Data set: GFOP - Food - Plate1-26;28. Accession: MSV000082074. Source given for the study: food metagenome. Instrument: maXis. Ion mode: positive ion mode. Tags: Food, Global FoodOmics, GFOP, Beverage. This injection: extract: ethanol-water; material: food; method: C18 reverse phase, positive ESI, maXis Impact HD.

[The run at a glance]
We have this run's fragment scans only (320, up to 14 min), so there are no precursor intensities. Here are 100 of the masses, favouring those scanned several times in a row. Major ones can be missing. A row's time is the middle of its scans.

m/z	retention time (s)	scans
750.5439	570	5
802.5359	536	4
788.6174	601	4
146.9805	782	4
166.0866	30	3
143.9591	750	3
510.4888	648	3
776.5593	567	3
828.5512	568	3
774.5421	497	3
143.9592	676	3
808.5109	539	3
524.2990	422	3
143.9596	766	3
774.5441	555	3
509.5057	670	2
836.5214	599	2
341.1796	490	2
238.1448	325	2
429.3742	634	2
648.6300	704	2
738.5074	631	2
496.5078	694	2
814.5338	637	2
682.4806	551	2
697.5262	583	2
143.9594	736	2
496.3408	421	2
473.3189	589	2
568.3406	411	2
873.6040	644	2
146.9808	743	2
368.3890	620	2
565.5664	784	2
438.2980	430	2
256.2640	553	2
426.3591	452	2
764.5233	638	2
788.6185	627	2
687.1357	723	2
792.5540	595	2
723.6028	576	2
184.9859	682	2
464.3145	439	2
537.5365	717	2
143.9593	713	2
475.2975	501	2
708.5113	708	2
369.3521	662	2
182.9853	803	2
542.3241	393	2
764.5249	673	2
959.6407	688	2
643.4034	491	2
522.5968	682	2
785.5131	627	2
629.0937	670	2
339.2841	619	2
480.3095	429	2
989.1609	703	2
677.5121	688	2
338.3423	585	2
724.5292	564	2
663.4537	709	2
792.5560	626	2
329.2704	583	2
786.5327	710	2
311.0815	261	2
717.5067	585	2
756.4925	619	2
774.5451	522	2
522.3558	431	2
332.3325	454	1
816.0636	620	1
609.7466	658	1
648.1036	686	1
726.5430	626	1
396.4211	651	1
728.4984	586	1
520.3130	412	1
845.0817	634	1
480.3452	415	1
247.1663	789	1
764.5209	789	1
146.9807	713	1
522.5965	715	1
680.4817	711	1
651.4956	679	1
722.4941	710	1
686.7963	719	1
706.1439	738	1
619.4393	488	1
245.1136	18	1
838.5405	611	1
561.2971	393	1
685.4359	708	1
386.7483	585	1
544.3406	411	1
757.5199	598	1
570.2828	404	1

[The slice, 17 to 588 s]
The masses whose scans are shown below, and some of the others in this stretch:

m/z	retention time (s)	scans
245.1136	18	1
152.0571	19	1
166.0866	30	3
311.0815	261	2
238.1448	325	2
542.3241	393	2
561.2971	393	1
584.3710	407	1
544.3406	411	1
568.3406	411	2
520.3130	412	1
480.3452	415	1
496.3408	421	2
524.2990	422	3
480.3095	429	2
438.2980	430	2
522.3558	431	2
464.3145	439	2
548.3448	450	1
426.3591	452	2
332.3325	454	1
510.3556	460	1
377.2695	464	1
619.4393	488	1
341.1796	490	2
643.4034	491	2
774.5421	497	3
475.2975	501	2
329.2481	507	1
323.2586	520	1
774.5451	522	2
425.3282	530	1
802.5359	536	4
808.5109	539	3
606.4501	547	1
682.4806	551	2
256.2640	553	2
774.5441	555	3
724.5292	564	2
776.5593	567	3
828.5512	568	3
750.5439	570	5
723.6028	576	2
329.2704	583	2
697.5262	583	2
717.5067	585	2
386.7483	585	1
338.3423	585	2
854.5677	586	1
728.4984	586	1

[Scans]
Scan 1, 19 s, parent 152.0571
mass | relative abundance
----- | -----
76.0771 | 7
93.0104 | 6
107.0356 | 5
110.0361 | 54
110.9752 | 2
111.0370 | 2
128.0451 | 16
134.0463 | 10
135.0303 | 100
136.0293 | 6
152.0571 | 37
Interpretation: The ion is C5H6N5O+. Likely class: Imidazopyrimidines.

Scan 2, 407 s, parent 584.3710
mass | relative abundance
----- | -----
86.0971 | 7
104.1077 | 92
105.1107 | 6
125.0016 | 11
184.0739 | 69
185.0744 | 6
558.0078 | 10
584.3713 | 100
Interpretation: Level 3: LPC 23:5 | C31H54NO7P | [M+H]+. The chain is known only by its carbons and double bonds.

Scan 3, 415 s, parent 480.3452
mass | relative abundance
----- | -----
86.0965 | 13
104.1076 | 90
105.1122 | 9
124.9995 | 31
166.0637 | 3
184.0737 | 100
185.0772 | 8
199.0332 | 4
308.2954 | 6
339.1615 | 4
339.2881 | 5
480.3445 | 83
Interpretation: C24H51NO6P+; most likely C24H50NO6P as [M+H]+. No structure assigned. Likely class: Glycerophospholipids.

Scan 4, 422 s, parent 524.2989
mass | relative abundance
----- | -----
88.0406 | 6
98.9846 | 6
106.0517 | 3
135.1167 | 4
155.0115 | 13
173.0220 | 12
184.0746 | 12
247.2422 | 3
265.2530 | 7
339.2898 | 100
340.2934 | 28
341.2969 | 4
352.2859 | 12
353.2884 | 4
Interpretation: [M+H]+ of C24H46NO9P. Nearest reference: LPS 18:1; the fit is partial.

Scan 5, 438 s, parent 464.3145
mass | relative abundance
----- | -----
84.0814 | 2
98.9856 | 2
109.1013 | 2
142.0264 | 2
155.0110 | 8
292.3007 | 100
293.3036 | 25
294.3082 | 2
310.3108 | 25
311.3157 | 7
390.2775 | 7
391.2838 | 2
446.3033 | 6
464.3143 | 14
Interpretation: C23H47NO6P+; most likely C23H46NO6P as [M+H]+. No structure assigned. Likely class: Glycerophospholipids.
Chance of each structure for C23H46NO6P [M+H]+:
CCCCCC=CCC=CCCCCCCCCNCCOP(=O)(O)OCC(O)CO (in silico) (0.14)
something else (0.86)

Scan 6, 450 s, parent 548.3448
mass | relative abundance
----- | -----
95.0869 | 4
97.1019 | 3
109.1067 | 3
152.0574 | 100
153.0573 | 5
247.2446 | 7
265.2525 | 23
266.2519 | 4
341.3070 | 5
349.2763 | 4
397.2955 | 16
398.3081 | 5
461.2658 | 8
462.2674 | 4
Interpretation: C28H46N5O6+; most likely C28H45N5O6 as [M+H]+. No structure assigned. Likely class: Purine nucleosides.
Chance of each structure for C28H45N5O6 [M+H]+:
CCCCCCCCC=CCCCCCCCC(=O)Nc1nc2c(ncn2C2OC(CO)C(O)C2O)c(=O)[nH]1 (in silico) (0.20)
something else (0.80)

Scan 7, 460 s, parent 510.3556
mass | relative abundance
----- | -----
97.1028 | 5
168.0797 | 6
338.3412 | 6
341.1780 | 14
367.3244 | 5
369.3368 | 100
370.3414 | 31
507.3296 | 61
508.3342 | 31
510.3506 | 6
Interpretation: Level 3: LPE 20:0 | C25H52NO7P | [M+H]+. Branching and the place of the chain on the backbone are not determined.

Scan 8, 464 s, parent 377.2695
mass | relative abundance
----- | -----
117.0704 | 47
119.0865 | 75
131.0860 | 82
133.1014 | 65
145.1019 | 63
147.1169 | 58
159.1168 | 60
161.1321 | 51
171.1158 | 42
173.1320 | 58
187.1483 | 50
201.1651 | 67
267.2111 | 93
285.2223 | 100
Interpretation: C23H37O4+; most likely C23H36O4 as [M+H]+. No structure assigned.

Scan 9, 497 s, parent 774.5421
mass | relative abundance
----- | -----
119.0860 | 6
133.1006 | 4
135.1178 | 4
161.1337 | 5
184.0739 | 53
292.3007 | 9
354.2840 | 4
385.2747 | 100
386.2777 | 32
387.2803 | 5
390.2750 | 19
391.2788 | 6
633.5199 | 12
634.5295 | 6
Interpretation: The ion is C45H77NO7P+. Likely class: Glycerophospholipids.

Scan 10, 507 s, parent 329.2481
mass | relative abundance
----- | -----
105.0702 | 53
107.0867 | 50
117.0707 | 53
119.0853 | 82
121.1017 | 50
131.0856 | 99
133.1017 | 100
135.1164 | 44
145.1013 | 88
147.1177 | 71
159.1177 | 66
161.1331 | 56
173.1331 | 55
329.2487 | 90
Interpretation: The ion is C22H33O2+.

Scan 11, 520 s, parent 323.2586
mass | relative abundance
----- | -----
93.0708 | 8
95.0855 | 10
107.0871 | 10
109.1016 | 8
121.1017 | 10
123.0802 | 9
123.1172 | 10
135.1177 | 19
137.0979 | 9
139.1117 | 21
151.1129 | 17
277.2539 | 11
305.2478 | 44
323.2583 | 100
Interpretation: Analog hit: 6-Oxocativic acid | CC1=CC(=O)C2C(C)(C)CCCC2(C)C1CCC(C)CC(=O)O | [M+H]+ | delta +2.0157 | +H2. Formula C20H34O3, [M+H]+. Treat the relationship as a lead only.

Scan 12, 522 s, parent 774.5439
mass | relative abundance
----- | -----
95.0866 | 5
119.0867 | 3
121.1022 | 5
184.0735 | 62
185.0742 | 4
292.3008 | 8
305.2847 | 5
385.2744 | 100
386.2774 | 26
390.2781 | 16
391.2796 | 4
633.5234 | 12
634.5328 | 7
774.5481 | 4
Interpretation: The ion is C45H77NO7P+.

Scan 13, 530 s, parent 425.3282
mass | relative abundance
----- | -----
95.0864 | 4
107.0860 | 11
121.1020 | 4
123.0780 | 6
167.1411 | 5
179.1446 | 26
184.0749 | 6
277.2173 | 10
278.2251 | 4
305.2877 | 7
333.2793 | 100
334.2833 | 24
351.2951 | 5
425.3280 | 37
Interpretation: C25H45O5+; most likely C25H44O5 as [M+H]+. No structure assigned. Likely class: Fatty Acyls.
Chance of each structure for C25H44O5 [M+H]+:
CCCCCc1oc(CCCCCCCCCCC(=O)OCC(O)CO)c(C)c1C (in silico) (0.16)
CCCCCc1oc(CCCCCCCCCCC(=O)OC(CO)CO)c(C)c1C (in silico) (0.05)
something else (0.79)

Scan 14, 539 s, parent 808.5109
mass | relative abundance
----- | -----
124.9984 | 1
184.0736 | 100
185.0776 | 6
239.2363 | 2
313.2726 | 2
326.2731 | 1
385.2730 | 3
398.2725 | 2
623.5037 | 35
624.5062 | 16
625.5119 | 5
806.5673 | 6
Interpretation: [M+H]+ of PS 38:6, C44H74NO10P (rule-based lipid annotation).

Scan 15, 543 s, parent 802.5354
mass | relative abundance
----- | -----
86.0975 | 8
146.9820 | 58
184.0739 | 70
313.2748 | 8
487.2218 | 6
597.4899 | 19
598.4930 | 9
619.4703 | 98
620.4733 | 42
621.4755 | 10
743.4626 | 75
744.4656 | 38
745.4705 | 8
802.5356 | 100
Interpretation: Lipid PC 36:5 (C44H78NO8P, [M+Na]+); chains and positions are not fixed.

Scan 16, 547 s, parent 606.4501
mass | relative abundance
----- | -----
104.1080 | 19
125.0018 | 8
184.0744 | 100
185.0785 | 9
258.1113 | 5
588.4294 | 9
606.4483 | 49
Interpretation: lysophosphatidylcholine; LPC 24:1; C32H64NO7P; [M+H]+.

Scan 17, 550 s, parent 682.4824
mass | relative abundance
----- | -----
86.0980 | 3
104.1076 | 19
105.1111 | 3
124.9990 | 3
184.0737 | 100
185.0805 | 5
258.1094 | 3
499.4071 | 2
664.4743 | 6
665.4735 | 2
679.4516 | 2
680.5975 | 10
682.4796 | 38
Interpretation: [M+H]+ of PC O-30:5, C38H68NO7P (rule-based lipid annotation).

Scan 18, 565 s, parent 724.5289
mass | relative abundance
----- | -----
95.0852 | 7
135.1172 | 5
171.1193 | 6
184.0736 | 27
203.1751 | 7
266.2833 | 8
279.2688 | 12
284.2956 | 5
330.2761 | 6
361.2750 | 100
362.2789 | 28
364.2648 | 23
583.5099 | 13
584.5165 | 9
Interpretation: The ion is C41H75NO7P+. Likely class: Glycerophospholipids.

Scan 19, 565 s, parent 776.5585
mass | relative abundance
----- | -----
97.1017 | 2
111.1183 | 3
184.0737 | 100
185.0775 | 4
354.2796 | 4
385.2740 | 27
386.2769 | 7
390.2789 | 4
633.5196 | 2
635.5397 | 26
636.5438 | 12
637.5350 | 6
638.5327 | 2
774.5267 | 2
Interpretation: The ion is C45H79NO7P+. Likely class: Glycerophospholipids.

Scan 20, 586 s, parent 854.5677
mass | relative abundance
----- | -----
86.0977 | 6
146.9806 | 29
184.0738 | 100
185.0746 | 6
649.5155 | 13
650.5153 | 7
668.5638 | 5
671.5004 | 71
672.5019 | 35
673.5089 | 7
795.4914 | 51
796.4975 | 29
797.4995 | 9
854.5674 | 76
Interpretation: The ion is C48H82NNaO8P+. Likely class: Glycerophospholipids.

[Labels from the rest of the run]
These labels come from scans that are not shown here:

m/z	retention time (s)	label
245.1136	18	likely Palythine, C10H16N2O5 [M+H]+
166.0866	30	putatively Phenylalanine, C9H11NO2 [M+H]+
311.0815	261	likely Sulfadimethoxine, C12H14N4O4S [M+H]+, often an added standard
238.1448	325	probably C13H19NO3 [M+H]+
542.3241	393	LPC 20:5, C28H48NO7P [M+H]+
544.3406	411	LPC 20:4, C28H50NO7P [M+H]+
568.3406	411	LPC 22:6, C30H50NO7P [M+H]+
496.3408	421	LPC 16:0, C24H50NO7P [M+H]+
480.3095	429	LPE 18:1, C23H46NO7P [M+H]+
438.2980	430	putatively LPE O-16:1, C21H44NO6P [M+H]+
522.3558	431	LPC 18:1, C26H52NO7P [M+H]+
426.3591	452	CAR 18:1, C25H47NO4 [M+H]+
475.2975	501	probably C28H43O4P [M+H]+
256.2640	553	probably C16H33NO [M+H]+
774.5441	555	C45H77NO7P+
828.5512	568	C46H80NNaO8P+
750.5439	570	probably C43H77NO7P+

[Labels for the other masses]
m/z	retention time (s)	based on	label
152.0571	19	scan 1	C5H6N5O+
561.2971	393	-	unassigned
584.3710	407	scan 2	LPC 23:5, C31H54NO7P [M+H]+
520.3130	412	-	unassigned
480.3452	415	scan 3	probably C24H50NO6P [M+H]+
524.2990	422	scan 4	tentatively LPS 18:1 or an isomer, C24H46NO9P [M+H]+
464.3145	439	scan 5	probably C23H46NO6P [M+H]+
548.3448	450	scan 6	probably C28H45N5O6 [M+H]+
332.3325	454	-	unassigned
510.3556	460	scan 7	LPE 20:0, C25H52NO7P [M+H]+
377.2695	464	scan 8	probably C23H36O4 [M+H]+
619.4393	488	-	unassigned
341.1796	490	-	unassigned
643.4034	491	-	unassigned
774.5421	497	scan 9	C45H77NO7P+
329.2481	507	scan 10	C22H33O2+
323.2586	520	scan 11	probably C20H34O3 [M+H]+
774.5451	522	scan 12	C45H77NO7P+
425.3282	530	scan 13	probably C25H44O5 [M+H]+
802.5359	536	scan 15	PC 36:5, C44H78NO8P [M+Na]+
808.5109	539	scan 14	PS 38:6, C44H74NO10P [M+H]+
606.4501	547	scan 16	LPC 24:1, C32H64NO7P [M+H]+
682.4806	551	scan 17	PC O-30:5, C38H68NO7P [M+H]+
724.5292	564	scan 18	C41H75NO7P+
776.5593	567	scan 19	C45H79NO7P+
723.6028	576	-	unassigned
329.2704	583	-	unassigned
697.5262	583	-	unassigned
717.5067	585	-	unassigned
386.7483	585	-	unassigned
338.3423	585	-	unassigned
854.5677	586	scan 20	C48H82NNaO8P+
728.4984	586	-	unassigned